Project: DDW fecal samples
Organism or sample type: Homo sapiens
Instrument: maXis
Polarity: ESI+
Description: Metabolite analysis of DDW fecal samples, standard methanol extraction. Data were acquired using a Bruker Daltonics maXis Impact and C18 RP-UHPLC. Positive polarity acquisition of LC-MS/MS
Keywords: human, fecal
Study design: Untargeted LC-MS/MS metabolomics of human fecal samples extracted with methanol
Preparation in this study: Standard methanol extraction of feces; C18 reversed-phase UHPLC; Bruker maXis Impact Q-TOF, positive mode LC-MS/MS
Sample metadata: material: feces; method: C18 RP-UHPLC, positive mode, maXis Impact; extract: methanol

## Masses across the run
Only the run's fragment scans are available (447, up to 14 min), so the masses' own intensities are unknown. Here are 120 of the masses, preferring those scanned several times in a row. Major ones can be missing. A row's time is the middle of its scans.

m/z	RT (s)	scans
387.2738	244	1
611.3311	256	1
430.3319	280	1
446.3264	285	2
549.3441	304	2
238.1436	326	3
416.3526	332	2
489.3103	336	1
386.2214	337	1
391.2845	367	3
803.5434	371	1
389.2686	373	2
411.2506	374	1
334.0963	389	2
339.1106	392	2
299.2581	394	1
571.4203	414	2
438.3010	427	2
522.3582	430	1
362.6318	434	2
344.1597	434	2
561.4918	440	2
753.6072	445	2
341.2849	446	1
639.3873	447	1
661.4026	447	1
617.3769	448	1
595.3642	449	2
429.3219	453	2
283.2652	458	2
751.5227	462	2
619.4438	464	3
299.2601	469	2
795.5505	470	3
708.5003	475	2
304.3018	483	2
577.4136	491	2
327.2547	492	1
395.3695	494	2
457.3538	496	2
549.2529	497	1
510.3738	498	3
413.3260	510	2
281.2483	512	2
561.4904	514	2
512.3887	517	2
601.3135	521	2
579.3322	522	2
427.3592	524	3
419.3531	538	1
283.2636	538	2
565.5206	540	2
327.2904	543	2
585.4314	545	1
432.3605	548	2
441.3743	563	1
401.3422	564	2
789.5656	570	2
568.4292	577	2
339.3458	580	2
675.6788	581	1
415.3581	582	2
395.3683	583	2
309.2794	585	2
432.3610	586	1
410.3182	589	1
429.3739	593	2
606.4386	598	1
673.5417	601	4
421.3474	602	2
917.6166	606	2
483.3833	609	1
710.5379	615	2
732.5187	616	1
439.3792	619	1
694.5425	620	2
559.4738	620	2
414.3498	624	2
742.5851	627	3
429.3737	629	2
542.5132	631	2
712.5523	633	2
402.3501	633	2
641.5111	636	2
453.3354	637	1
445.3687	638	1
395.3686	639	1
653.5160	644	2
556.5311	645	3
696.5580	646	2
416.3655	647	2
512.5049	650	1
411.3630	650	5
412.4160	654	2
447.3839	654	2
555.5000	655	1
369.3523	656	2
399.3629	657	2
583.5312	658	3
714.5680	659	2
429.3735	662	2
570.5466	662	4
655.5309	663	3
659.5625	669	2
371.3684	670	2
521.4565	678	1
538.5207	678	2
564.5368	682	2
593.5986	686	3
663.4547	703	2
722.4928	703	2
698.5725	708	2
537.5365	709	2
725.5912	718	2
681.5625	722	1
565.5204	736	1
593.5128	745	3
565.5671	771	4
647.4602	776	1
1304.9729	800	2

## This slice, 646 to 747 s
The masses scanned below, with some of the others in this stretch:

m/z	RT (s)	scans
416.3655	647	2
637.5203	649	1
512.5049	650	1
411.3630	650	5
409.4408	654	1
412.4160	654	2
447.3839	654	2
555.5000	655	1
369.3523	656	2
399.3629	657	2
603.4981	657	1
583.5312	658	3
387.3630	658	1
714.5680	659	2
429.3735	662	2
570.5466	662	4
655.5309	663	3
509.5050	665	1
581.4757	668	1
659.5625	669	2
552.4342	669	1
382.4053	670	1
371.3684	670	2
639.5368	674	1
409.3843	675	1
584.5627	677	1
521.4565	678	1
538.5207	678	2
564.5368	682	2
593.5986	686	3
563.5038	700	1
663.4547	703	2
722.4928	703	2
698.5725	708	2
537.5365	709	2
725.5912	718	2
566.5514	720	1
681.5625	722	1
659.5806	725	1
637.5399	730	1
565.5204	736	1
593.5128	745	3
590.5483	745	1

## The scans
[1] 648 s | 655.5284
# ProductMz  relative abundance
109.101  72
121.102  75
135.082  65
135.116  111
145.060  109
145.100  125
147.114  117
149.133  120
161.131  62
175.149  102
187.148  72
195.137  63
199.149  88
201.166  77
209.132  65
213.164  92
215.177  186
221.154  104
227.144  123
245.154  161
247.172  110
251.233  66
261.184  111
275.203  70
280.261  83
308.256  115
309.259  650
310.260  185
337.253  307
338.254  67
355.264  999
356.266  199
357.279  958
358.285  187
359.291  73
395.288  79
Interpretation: C42H71O5+; most likely C42H70O5 as [M+H]+. No structure assigned. (p = 0.93). Class: Steroids and steroid derivatives.
Peaks:
- m/z 109.101 C8H13+
- m/z 121.102 C9H13+
- m/z 135.082 C9H11O+
- m/z 135.116 C10H15+
- m/z 145.100 C11H13+
- m/z 149.133 C11H17+
- m/z 175.149 C13H19+
- m/z 187.148 C14H19+
- m/z 195.137 C12H19O2+
- m/z 199.149 C15H19+
- m/z 209.132 C16H17+
- m/z 213.164 C16H21+
- m/z 221.154 C14H21O2+
- m/z 227.144 C16H19O+
- m/z 245.154 C16H21O2+
- m/z 261.184 C17H25O2+
- m/z 275.203 C18H27O2+
- m/z 309.259 C23H33+
- m/z 337.253 C24H33O+
- m/z 355.264 C24H35O2+
- m/z 357.279 C24H37O2+
Ranked candidates for C42H70O5 [M+H]+:
- 12-keto lithocholic acid-oleic acid, CCCCCCCCC=CCCCCCCCC(=O)OC1CCC2(C)C(CCC3C2CC(=O)C2(C)C(C(C)CCC(=O)O)CCC32)C1 (in silico) (19%)
- something else (81%)

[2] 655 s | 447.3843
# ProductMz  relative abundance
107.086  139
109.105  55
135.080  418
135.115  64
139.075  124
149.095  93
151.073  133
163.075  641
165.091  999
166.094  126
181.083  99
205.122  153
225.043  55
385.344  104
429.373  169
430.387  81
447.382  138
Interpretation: The ion is C29H51O3+. (p = 1.00). Class: Prenol lipids.
Peaks:
- m/z 107.086 C8H11+
- m/z 135.080 C9H11O+
- m/z 139.075 C8H11O2+
- m/z 149.095 C10H13O+
- m/z 163.075 C10H11O2+
- m/z 165.091 C10H13O2+
- m/z 205.122 C13H17O2+
- m/z 385.344 C27H45O+
- m/z 429.373 C29H49O2+
- m/z 447.382 C29H51O3+ precursor

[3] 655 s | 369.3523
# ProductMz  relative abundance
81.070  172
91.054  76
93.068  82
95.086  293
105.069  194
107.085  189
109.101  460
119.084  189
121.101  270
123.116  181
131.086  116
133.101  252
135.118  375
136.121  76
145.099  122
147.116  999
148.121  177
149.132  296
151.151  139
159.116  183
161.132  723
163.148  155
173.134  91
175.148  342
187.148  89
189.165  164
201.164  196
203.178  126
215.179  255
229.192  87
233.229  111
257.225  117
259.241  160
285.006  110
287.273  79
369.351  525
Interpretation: The ion is C27H45+. (p = 1.00). Class: Steroids and steroid derivatives.
Peaks:
- m/z 81.070 C6H9+
- m/z 91.054 C7H7+
- m/z 95.086 C7H11+
- m/z 105.069 C8H9+
- m/z 107.085 C8H11+
- m/z 109.101 C8H13+
- m/z 121.101 C9H13+
- m/z 123.116 C9H15+
- m/z 131.086 C10H11+
- m/z 133.101 C10H13+
- m/z 135.118 C10H15+
- m/z 147.116 C11H15+
- m/z 149.132 C11H17+
- m/z 159.116 C12H15+
- m/z 161.132 C12H17+
- m/z 163.148 C12H19+
- m/z 173.134 C13H17+
- m/z 175.148 C13H19+
- m/z 187.148 C14H19+
- m/z 189.165 C14H21+
- m/z 201.164 C15H21+
- m/z 203.178 C15H23+
- m/z 215.179 C16H23+
- m/z 257.225 C19H29+
- m/z 259.241 C19H31+
- m/z 287.273 C21H35+
- m/z 369.351 C27H45+ precursor

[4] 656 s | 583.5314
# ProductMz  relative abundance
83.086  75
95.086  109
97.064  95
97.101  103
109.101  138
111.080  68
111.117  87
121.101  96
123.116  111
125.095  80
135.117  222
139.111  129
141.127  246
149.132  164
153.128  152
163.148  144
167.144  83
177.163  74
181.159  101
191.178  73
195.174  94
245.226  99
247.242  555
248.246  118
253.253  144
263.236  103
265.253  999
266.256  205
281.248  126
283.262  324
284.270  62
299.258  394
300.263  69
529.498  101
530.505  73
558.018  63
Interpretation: C36H71O5+; most likely C36H70O5 as [M+H]+. No structure assigned. (p = 0.94).
Peaks:
- m/z 83.086 C6H11+
- m/z 95.086 C7H11+
- m/z 97.064 C6H9O+
- m/z 97.101 C7H13+
- m/z 109.101 C8H13+
- m/z 111.080 C7H11O+
- m/z 111.117 C8H15+
- m/z 121.101 C9H13+
- m/z 123.116 C9H15+
- m/z 125.095 C8H13O+
- m/z 135.117 C10H15+
- m/z 139.111 C9H15O+
- m/z 141.127 C9H17O+
- m/z 149.132 C11H17+
- m/z 153.128 C10H17O+
- m/z 163.148 C12H19+
- m/z 167.144 C11H19O+
- m/z 177.163 C13H21+
- m/z 181.159 C12H21O+
- m/z 195.174 C13H23O+
- m/z 245.226 C18H29+
- m/z 247.242 C18H31+
- m/z 253.253 C17H33O+
- m/z 263.236 C18H31O+
- m/z 265.253 C18H33O+
- m/z 281.248 C18H33O2+
- m/z 283.262 C18H35O2+
- m/z 299.258 C18H35O3+
- m/z 529.498 C36H65O2+
Ranked candidates for C36H70O5 [M+H]+:
- 12-(12-hydroxyoctadecanoyloxy)octadecanoic acid, CCCCCCC(O)CCCCCCCCCCC(=O)OC(CCCCCC)CCCCCCCCCCC(=O)O (7%)
- 12-(7-hydroxyoctadecanoyloxy)octadecanoic acid, CCCCCCCCCCCC(O)CCCCCC(=O)OC(CCCCCC)CCCCCCCCCCC(=O)O (5%)
- 18-(18-hydroxyoctadecanoyloxy)octadecanoic acid, O=C(O)CCCCCCCCCCCCCCCCCOC(=O)CCCCCCCCCCCCCCCCCO (3%)
- something else (85%)

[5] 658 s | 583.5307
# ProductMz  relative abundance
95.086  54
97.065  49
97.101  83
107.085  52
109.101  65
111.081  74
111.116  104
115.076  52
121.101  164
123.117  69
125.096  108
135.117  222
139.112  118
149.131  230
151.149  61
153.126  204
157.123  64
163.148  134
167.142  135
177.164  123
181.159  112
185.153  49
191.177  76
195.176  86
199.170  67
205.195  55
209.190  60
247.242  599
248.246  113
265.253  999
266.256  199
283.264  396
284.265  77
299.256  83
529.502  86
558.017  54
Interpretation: C36H71O5+; most likely C36H70O5 as [M+H]+. No structure assigned. (p = 0.92). Class: Fatty Acyls.
Peaks:
- m/z 95.086 C7H11+
- m/z 97.065 C6H9O+
- m/z 97.101 C7H13+
- m/z 107.085 C8H11+
- m/z 109.101 C8H13+
- m/z 111.081 C7H11O+
- m/z 111.116 C8H15+
- m/z 115.076 C6H11O2+
- m/z 121.101 C9H13+
- m/z 123.117 C9H15+
- m/z 125.096 C8H13O+
- m/z 135.117 C10H15+
- m/z 139.112 C9H15O+
- m/z 149.131 C11H17+
- m/z 151.149 C11H19+
- m/z 153.126 C10H17O+
- m/z 157.123 C9H17O2+
- m/z 163.148 C12H19+
- m/z 167.142 C11H19O+
- m/z 177.164 C13H21+
- m/z 181.159 C12H21O+
- m/z 185.153 C11H21O2+
- m/z 195.176 C13H23O+
- m/z 199.170 C12H23O2+
- m/z 205.195 C15H25+
- m/z 209.190 C14H25O+
- m/z 247.242 C18H31+
- m/z 265.253 C18H33O+
- m/z 283.264 C18H35O2+
- m/z 299.256 C18H35O3+
- m/z 529.502 C36H65O2+
Ranked candidates for C36H70O5 [M+H]+:
- 12-(12-hydroxyoctadecanoyloxy)octadecanoic acid, CCCCCCC(O)CCCCCCCCCCC(=O)OC(CCCCCC)CCCCCCCCCCC(=O)O (16%)
- 12-(7-hydroxyoctadecanoyloxy)octadecanoic acid, CCCCCCCCCCCC(O)CCCCCC(=O)OC(CCCCCC)CCCCCCCCCCC(=O)O (5%)
- 8-hydroxyoctadecanoyl 8-hydroxyoctadecanoate, CCCCCCCCCCC(O)CCCCCCC(=O)OC(=O)CCCCCCC(O)CCCCCCCCCC (3%)
- something else (76%)

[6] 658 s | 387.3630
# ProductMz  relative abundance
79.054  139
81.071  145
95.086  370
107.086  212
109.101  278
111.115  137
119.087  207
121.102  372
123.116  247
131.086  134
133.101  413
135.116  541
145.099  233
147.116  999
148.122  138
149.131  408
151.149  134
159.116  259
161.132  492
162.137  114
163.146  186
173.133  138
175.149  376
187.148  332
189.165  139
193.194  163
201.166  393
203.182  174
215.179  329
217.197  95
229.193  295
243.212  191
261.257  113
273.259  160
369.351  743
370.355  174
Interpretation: C27H47O+; most likely C27H46O as [M+H]+. No structure assigned. (p = 0.93). Class: Steroids and steroid derivatives.
Peaks:
- m/z 79.054 C6H7+
- m/z 81.071 C6H9+
- m/z 95.086 C7H11+
- m/z 107.086 C8H11+
- m/z 109.101 C8H13+
- m/z 119.087 C9H11+
- m/z 121.102 C9H13+
- m/z 123.116 C9H15+
- m/z 131.086 C10H11+
- m/z 133.101 C10H13+
- m/z 135.116 C10H15+
- m/z 147.116 C11H15+
- m/z 149.131 C11H17+
- m/z 151.149 C11H19+
- m/z 159.116 C12H15+
- m/z 161.132 C12H17+
- m/z 173.133 C13H17+
- m/z 175.149 C13H19+
- m/z 187.148 C14H19+
- m/z 189.165 C14H21+
- m/z 193.194 C14H25+
- m/z 215.179 C16H23+
- m/z 217.197 C16H25+
- m/z 229.193 C17H25+
- m/z 243.212 C18H27+
- m/z 261.257 C19H33+
- m/z 273.259 C20H33+
- m/z 369.351 C27H45+
Ranked candidates for C27H46O [M+H]+:
- Cholestan-3-One, CC(C)CCCC(C)C1CCC2C3CCC4CC(=O)CCC4(C)C3CCC12C (29%)
- CC(C)CCCC(C)C1CCC2C3CCC4CC(O)CCC45CC35CCC12C (5%)
- something else (66%)

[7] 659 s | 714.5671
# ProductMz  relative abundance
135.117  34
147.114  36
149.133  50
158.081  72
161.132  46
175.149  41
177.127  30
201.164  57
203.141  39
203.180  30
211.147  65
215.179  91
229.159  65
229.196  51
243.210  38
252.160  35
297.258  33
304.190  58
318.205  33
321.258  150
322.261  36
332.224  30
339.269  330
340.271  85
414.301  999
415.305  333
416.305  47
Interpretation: C44H76NO6+; most likely C44H75NO6 as [M+H]+. No structure assigned. (p = 0.94). Class: Steroids and steroid derivatives.
Peaks:
- m/z 149.133 C11H17+
- m/z 158.081 C7H12NO3+
- m/z 161.132 C12H17+
- m/z 175.149 C13H19+
- m/z 201.164 C15H21+
- m/z 211.147 C16H19+
- m/z 215.179 C16H23+
- m/z 229.159 C16H21O+
- m/z 229.196 C17H25+
- m/z 304.190 C18H26NO3+
- m/z 321.258 C24H33+
- m/z 339.269 C24H35O+
- m/z 414.301 C26H40NO3+
Ranked candidates for C44H75NO6 [M+H]+:
- CCCCCCCCC=CCCCCCCCC(=O)OC1CCC2(C)C(CCC3C2CC(O)C2(C)C(C(C)CCC(=O)NCC(=O)O)CCC32)C1 (in silico) (14%)
- something else (86%)

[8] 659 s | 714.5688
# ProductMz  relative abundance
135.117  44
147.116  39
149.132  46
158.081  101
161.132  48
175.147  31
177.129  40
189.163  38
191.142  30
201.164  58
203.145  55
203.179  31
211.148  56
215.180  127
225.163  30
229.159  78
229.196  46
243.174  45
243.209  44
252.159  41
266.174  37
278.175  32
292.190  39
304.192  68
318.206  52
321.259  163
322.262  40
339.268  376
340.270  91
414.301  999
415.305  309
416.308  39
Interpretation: C44H76NO6+; most likely C44H75NO6 as [M+H]+. No structure assigned. (p = 0.93). Class: Steroids and steroid derivatives.
Peaks:
- m/z 135.117 C10H15+
- m/z 149.132 C11H17+
- m/z 158.081 C7H12NO3+
- m/z 161.132 C12H17+
- m/z 201.164 C15H21+
- m/z 211.148 C16H19+
- m/z 215.180 C16H23+
- m/z 229.159 C16H21O+
- m/z 229.196 C17H25+
- m/z 243.174 C17H23O+
- m/z 243.209 C18H27+
- m/z 252.159 C14H22NO3+
- m/z 304.192 C18H26NO3+
- m/z 318.206 C19H28NO3+
- m/z 321.259 C24H33+
- m/z 339.268 C24H35O+
- m/z 414.301 C26H40NO3+
Ranked candidates for C44H75NO6 [M+H]+:
- CCCCCCCCC=CCCCCCCCC(=O)OC1CCC2(C)C(CCC3C2CC(O)C2(C)C(C(C)CCC(=O)NCC(=O)O)CCC32)C1 (in silico) (14%)
- something else (86%)

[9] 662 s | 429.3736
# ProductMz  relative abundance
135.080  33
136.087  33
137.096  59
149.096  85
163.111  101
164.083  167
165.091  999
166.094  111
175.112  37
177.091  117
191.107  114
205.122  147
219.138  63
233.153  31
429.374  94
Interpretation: The ion is C29H49O2+. (p = 0.96). Class: Prenol lipids.
Peaks:
- m/z 137.096 C9H13O+
- m/z 149.096 C10H13O+
- m/z 163.111 C11H15O+
- m/z 165.091 C10H13O2+
- m/z 177.091 C11H13O2+
- m/z 191.107 C12H15O2+
- m/z 205.122 C13H17O2+
- m/z 219.138 C14H19O2+
- m/z 429.374 C29H49O2+ precursor

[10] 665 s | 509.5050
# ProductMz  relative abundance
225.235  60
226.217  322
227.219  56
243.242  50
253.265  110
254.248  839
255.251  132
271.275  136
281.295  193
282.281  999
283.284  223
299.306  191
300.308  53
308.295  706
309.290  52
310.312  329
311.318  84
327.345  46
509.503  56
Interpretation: C32H65N2O2+; most likely C32H64N2O2 as [M+H]+. No structure assigned. (p = 0.93). Class: Fatty Acyls.
Peaks:
- m/z 226.217 C14H28NO+
- m/z 243.242 C14H31N2O+
- m/z 253.265 C16H33N2+
- m/z 254.248 C16H32NO+
- m/z 271.275 C16H35N2O+
- m/z 281.295 C18H37N2+
- m/z 282.281 C18H36NO+
- m/z 299.306 C18H39N2O+
- m/z 308.295 C20H38NO+
- m/z 309.290 C19H37N2O+
- m/z 310.312 C20H40NO+
- m/z 509.503 C32H65N2O2+ precursor
Ranked candidates for C32H64N2O2 [M+H]+:
- N-[2-(tetradecanoylamino)ethyl]hexadecanamide, CCCCCCCCCCCCCCCC(=O)NCCNC(=O)CCCCCCCCCCCCC (50%)
- something else (50%)

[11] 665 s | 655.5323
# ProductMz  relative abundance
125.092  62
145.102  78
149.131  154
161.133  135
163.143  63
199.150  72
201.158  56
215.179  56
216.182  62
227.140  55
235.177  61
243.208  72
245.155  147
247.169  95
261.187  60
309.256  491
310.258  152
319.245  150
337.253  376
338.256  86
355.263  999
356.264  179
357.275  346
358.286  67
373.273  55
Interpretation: C42H71O5+; most likely C42H70O5 as [M+H]+. No structure assigned. (p = 0.94). Class: Steroids and steroid derivatives.
Peaks:
- m/z 145.102 C11H13+
- m/z 161.133 C12H17+
- m/z 199.150 C15H19+
- m/z 215.179 C16H23+
- m/z 245.155 C16H21O2+
- m/z 247.169 C16H23O2+
- m/z 309.256 C23H33+
- m/z 319.245 C24H31+
- m/z 337.253 C24H33O+
- m/z 355.263 C24H35O2+
- m/z 373.273 C24H37O3+
Ranked candidates for C42H70O5 [M+H]+:
- 12-keto lithocholic acid-oleic acid, CCCCCCCCC=CCCCCCCCC(=O)OC1CCC2(C)C(CCC3C2CC(=O)C2(C)C(C(C)CCC(=O)O)CCC32)C1 (in silico) (19%)
- something else (81%)

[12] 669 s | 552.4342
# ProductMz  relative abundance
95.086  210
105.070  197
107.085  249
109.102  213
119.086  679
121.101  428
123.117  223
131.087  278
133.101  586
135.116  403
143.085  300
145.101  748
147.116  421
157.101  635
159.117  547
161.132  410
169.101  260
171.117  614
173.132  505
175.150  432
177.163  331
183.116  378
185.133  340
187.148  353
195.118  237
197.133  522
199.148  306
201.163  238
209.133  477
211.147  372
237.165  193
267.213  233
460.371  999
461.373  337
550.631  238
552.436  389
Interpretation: By mass alone: 171.117 C13H15+, 169.101 C13H13+, 159.117 C12H15+, 157.101 C12H13+, 145.101 C11H13+, 133.101 C10H13+, 131.087 C10H11+, 123.117 C9H15+, 119.086 C9H11+, 109.102 C8H13+, 105.070 C8H9+, 95.086 C7H11+.

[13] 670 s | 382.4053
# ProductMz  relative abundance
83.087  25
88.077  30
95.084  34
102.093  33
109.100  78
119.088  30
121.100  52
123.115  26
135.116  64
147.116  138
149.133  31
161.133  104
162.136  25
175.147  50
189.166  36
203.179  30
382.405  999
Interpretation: Best formula C25H51NO as [M+H]+; not identified further.
Peaks:
- m/z 83.087 C6H11+
- m/z 88.077 C4H10NO+
- m/z 109.100 C8H13+
- m/z 121.100 C9H13+
- m/z 135.116 C10H15+
- m/z 149.133 C11H17+
- m/z 382.405 C25H52NO+ precursor

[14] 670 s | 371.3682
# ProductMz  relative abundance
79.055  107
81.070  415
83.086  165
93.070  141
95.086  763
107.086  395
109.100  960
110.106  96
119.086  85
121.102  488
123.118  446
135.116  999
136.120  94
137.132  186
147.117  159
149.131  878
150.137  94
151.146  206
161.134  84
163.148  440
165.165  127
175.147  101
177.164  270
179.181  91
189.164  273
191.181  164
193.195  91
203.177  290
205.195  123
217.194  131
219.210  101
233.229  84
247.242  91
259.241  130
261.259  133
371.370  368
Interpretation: The ion is C27H47+. (p = 1.00). Class: Steroids and steroid derivatives.
Peaks:
- m/z 79.055 C6H7+
- m/z 81.070 C6H9+
- m/z 83.086 C6H11+
- m/z 93.070 C7H9+
- m/z 95.086 C7H11+
- m/z 107.086 C8H11+
- m/z 109.100 C8H13+
- m/z 119.086 C9H11+
- m/z 121.102 C9H13+
- m/z 123.118 C9H15+
- m/z 135.116 C10H15+
- m/z 137.132 C10H17+
- m/z 147.117 C11H15+
- m/z 161.134 C12H17+
- m/z 163.148 C12H19+
- m/z 165.165 C12H21+
- m/z 175.147 C13H19+
- m/z 177.164 C13H21+
- m/z 179.181 C13H23+
- m/z 189.164 C14H21+
- m/z 193.195 C14H25+
- m/z 205.195 C15H25+
- m/z 217.194 C16H25+
- m/z 219.210 C16H27+
- m/z 233.229 C17H29+
- m/z 247.242 C18H31+
- m/z 259.241 C19H31+
- m/z 261.259 C19H33+
- m/z 371.370 C27H47+ precursor

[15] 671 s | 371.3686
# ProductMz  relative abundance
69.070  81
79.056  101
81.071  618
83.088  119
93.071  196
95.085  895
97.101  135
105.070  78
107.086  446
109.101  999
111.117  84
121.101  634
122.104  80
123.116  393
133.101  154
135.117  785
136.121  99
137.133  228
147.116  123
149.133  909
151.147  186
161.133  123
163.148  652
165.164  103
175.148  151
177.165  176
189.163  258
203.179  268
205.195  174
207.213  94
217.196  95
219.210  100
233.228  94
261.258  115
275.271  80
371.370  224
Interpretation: The ion is C27H47+. (p = 1.00). Class: Steroids and steroid derivatives.
Peaks:
- m/z 69.070 C5H9+
- m/z 79.056 C6H7+
- m/z 81.071 C6H9+
- m/z 93.071 C7H9+
- m/z 95.085 C7H11+
- m/z 97.101 C7H13+
- m/z 105.070 C8H9+
- m/z 107.086 C8H11+
- m/z 109.101 C8H13+
- m/z 111.117 C8H15+
- m/z 121.101 C9H13+
- m/z 123.116 C9H15+
- m/z 133.101 C10H13+
- m/z 135.117 C10H15+
- m/z 137.133 C10H17+
- m/z 147.116 C11H15+
- m/z 149.133 C11H17+
- m/z 161.133 C12H17+
- m/z 163.148 C12H19+
- m/z 165.164 C12H21+
- m/z 175.148 C13H19+
- m/z 177.165 C13H21+
- m/z 189.163 C14H21+
- m/z 203.179 C15H23+
- m/z 205.195 C15H25+
- m/z 217.196 C16H25+
- m/z 219.210 C16H27+
- m/z 233.228 C17H29+
- m/z 261.258 C19H33+
- m/z 371.370 C27H47+ precursor

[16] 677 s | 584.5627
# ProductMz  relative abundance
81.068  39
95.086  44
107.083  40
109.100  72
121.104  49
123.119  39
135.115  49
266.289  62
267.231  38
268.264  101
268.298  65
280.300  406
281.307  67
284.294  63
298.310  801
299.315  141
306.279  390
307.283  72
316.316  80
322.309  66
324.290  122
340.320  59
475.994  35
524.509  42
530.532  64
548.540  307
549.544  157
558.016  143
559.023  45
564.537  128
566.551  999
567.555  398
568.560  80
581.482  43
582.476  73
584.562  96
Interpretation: C36H74NO4+; most likely C36H73NO4 as [M+H]+. No structure assigned. (p = 0.96). Class: Sphingolipids.
Peaks:
- m/z 95.086 C7H11+
- m/z 109.100 C8H13+
- m/z 268.264 C17H34NO+
- m/z 268.298 C18H38N+
- m/z 280.300 C19H38N+
- m/z 284.294 C18H38NO+
- m/z 298.310 C19H40NO+
- m/z 306.279 C20H36NO+
- m/z 340.320 C21H42NO2+
- m/z 530.532 C36H68NO+
- m/z 548.540 C36H70NO2+
- m/z 566.551 C36H72NO3+
- m/z 584.562 C36H74NO4+ precursor

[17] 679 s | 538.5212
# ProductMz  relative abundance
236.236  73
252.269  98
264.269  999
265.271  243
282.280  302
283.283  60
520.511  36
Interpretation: Lipid: Cer 18:1;O2/16:0 (C34H67NO3, [M+H]+).
Peaks:
- m/z 236.236 C16H30N+
- m/z 252.269 C17H34N+
- m/z 264.269 C18H34N+
- m/z 282.280 C18H36NO+

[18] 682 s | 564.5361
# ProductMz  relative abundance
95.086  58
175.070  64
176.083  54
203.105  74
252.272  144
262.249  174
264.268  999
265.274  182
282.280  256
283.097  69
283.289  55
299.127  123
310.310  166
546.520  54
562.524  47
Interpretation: Fragments are those of a ceramide. Mass fits Cer 18:1;O2/18:1, C36H69NO3, as [M+H]+. Double-bond positions are not determined.
Peaks:
- m/z 95.086 C7H11+
- m/z 264.268 C18H34N+
- m/z 282.280 C18H36NO+
- m/z 310.310 C20H40NO+
- m/z 546.520 C36H68NO2+

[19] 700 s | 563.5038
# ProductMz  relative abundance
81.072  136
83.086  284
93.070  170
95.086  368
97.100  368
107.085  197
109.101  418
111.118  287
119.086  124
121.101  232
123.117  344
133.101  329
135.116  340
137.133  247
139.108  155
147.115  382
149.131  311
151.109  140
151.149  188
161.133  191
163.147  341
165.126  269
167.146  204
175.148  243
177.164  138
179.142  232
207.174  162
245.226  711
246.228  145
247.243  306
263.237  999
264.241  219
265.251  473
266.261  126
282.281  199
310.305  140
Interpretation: The ion is C36H67O4+. (p = 1.00). Class: Fatty Acyls.
Peaks:
- m/z 83.086 C6H11+
- m/z 93.070 C7H9+
- m/z 95.086 C7H11+
- m/z 97.100 C7H13+
- m/z 107.085 C8H11+
- m/z 109.101 C8H13+
- m/z 111.118 C8H15+
- m/z 119.086 C9H11+
- m/z 121.101 C9H13+
- m/z 123.117 C9H15+
- m/z 133.101 C10H13+
- m/z 135.116 C10H15+
- m/z 137.133 C10H17+
- m/z 149.131 C11H17+
- m/z 151.149 C11H19+
- m/z 161.133 C12H17+
- m/z 163.147 C12H19+
- m/z 165.126 C11H17O+
- m/z 175.148 C13H19+
- m/z 177.164 C13H21+
- m/z 179.142 C12H19O+
- m/z 207.174 C14H23O+
- m/z 245.226 C18H29+
- m/z 247.243 C18H31+
- m/z 263.237 C18H31O+
- m/z 265.251 C18H33O+

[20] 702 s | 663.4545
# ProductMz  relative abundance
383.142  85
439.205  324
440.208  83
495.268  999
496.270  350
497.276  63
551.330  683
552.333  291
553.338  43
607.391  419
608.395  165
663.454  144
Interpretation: [M+H]+, C42H63O4P, CC(C)(C)c1ccc(OP(=O)(Oc2ccc(C(C)(C)C)cc2C(C)(C)C)Oc2ccc(C(C)(C)C)cc2C(C)(C)C)c(C(C)(C)C)c1, Tris(2,4-di-tert-butylphenyl)phosphate [level 2]. Belongs to Organic phosphoric acids and derivatives.
Peaks:
- m/z 383.142 C22H24O4P+
- m/z 439.205 C26H32O4P+
- m/z 495.268 C30H40O4P+
- m/z 551.330 C34H48O4P+
- m/z 607.391 C38H56O4P+
- m/z 663.454 C42H64O4P+ precursor

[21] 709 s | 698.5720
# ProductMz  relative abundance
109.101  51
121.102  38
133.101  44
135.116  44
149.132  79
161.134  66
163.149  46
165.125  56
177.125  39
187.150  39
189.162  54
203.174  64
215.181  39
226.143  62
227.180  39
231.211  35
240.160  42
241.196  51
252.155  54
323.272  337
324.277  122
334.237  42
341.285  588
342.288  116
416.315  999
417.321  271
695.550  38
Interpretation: [M+H]+ of C44H75NO5; a weak lead is CCCCCCCCC=CCCCCCCCC(=O)OC1CCC2(C)C(CCC3C2CCC2(C)C(C(C)CCC(=O)NCC(=O)O)CCC32)C1 or something close to it. (p = 0.64). Class: Steroids and steroid derivatives.
Peaks:
- m/z 109.101 C8H13+
- m/z 133.101 C10H13+
- m/z 135.116 C10H15+
- m/z 149.132 C11H17+
- m/z 163.149 C12H19+
- m/z 226.143 C12H20NO3+
- m/z 240.160 C13H22NO3+
- m/z 241.196 C18H25+
- m/z 323.272 C24H35+
- m/z 334.237 C20H32NO3+
- m/z 341.285 C24H37O+
- m/z 416.315 C26H42NO3+

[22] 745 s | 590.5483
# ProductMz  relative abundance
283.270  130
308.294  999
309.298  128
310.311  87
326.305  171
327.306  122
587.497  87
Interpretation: [M+H]+ of C38H71NO3; a weak lead is 2-[(9Z)-octadecenoylamino]ethyl (9Z)-octadecenoate, CCCCCCCCC=CCCCCCCCC(=O)NCCOC(=O)CCCCCCCC=CCCCCCCCC or something close to it. (p = 0.59). Class: Fatty Acyls.
Peaks:
- m/z 308.294 C20H38NO+
- m/z 310.311 C20H40NO+
- m/z 326.305 C20H40NO2+

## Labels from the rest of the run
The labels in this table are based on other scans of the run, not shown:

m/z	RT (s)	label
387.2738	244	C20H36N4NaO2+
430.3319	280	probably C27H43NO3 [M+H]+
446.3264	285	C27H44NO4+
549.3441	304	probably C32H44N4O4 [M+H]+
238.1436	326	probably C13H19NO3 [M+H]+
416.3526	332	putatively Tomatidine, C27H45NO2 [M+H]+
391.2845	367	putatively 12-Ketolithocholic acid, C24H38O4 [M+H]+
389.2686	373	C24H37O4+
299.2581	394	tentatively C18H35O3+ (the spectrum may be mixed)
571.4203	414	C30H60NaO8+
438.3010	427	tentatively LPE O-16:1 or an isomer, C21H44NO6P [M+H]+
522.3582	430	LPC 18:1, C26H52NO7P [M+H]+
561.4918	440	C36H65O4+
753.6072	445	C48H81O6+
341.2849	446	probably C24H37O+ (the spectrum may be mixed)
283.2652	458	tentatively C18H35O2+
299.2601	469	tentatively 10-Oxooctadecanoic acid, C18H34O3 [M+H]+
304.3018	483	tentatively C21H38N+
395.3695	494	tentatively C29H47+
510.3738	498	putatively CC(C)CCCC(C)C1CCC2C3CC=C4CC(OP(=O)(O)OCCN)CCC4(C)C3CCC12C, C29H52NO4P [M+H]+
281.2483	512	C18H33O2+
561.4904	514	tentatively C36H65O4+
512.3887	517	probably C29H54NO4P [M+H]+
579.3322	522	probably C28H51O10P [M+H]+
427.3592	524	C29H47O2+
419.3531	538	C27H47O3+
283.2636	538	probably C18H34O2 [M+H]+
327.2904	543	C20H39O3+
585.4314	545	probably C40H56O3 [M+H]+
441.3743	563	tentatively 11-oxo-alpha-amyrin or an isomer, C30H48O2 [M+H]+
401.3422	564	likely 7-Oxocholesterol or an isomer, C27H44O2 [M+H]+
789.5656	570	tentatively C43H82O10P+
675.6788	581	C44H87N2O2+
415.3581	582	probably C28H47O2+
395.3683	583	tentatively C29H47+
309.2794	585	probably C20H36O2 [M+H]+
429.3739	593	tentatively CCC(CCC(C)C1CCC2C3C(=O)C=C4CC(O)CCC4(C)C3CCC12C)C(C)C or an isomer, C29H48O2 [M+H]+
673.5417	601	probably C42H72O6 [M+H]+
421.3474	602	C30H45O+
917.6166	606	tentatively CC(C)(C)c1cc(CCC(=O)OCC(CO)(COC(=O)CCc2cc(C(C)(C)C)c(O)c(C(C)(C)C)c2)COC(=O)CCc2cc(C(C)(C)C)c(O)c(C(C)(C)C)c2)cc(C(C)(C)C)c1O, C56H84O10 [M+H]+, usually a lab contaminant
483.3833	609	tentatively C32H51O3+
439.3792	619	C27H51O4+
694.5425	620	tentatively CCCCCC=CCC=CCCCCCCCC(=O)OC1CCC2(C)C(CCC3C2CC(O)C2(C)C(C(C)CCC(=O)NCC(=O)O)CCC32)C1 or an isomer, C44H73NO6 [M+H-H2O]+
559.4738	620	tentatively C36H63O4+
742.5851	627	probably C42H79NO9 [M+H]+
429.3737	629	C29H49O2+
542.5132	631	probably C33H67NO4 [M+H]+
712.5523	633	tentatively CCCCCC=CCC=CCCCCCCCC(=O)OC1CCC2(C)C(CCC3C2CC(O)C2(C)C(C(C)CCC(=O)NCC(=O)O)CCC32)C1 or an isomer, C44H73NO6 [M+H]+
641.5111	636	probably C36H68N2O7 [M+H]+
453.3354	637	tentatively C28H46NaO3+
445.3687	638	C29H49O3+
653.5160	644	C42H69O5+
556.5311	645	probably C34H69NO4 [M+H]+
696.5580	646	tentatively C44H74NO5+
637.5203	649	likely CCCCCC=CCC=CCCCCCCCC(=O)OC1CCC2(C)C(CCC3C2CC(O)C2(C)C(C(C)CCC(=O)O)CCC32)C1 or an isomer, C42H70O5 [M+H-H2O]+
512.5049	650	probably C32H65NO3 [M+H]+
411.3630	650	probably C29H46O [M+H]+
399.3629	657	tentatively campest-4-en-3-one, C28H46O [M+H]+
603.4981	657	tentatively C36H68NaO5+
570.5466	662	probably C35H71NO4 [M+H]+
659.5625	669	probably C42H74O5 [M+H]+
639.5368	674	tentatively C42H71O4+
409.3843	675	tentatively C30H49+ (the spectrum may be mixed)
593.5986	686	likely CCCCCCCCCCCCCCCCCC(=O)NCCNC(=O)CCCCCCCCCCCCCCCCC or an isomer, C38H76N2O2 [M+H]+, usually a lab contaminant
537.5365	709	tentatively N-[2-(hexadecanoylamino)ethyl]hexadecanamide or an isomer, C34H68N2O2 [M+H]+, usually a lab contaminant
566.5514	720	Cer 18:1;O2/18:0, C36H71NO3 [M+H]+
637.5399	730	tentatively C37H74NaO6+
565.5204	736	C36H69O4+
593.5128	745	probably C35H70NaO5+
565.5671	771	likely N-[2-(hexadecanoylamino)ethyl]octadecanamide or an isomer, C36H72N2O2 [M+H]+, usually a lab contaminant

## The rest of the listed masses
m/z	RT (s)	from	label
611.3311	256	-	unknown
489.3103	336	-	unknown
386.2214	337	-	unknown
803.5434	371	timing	probably [2M+Na]+ of the molecule that gives 391.2845 (putatively 12-Ketolithocholic acid)
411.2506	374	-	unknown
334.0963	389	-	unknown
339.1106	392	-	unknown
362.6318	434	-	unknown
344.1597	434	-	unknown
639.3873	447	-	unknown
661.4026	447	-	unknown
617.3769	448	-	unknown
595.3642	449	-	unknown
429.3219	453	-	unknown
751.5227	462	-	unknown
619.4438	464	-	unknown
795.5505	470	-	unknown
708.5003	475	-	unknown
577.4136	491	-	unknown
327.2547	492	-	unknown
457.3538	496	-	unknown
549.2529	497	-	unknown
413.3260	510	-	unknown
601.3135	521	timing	probably [M+Na]+ of the molecule that gives 579.3322 (C28H51O10P)
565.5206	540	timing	probably [2M+H]+ of the molecule that gives 283.2636 (C18H34O2)
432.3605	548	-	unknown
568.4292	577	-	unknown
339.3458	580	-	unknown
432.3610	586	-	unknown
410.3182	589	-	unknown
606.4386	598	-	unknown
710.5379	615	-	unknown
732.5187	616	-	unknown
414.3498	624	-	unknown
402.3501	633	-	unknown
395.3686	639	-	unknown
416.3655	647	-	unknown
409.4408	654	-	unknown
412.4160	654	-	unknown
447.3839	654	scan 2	C29H51O3+
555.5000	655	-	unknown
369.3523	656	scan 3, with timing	probably [M+H-H2O]+ of the molecule that gives 387.3630 (C27H46O)
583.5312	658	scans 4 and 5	probably C36H70O5 [M+H]+
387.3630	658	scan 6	probably C27H46O [M+H]+
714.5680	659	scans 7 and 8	probably C44H75NO6 [M+H]+
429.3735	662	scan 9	C29H49O2+
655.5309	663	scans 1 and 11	probably C42H70O5 [M+H]+
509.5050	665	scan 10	probably C32H64N2O2 [M+H]+
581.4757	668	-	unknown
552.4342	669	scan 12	unknown
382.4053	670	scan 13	probably C25H51NO [M+H]+
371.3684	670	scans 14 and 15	C27H47+
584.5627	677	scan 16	probably C36H73NO4 [M+H]+
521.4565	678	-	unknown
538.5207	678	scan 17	Cer 18:1;O2/16:0, C34H67NO3 [M+H]+
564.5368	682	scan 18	Cer 18:1;O2/18:1, C36H69NO3 [M+H]+
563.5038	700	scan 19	C36H67O4+
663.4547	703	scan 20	putatively Tris(2,4-di-tert-butylphenyl)phosphate, C42H63O4P [M+H]+, usually a lab contaminant
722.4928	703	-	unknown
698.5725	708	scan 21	tentatively CCCCCCCCC=CCCCCCCCC(=O)OC1CCC2(C)C(CCC3C2CCC2(C)C(C(C)CCC(=O)NCC(=O)O)CCC32)C1 or an isomer, C44H75NO5 [M+H]+
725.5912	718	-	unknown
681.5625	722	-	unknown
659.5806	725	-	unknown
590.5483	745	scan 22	tentatively 2-[(9Z)-octadecenoylamino]ethyl (9Z)-octadecenoate or an isomer, C38H71NO3 [M+H]+
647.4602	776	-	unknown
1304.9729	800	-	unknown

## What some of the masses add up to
- At 367 s, 2 masses probably come from one molecule, putatively 12-Ketolithocholic acid (C24H38O4): 391.2845 [M+H]+ and 803.5434 [2M+Na]+.
- At 522 s, 2 masses probably come from one molecule, C28H51O10P: 579.3322 [M+H]+ and 601.3135 [M+Na]+.
- At 538 s, 2 masses probably come from one molecule, C18H34O2: 283.2636 [M+H]+ and 565.5206 [2M+H]+.
- At 658 s, 2 masses probably come from one molecule, C27H46O: 387.3630 [M+H]+ and 369.3523 [M+H-H2O]+.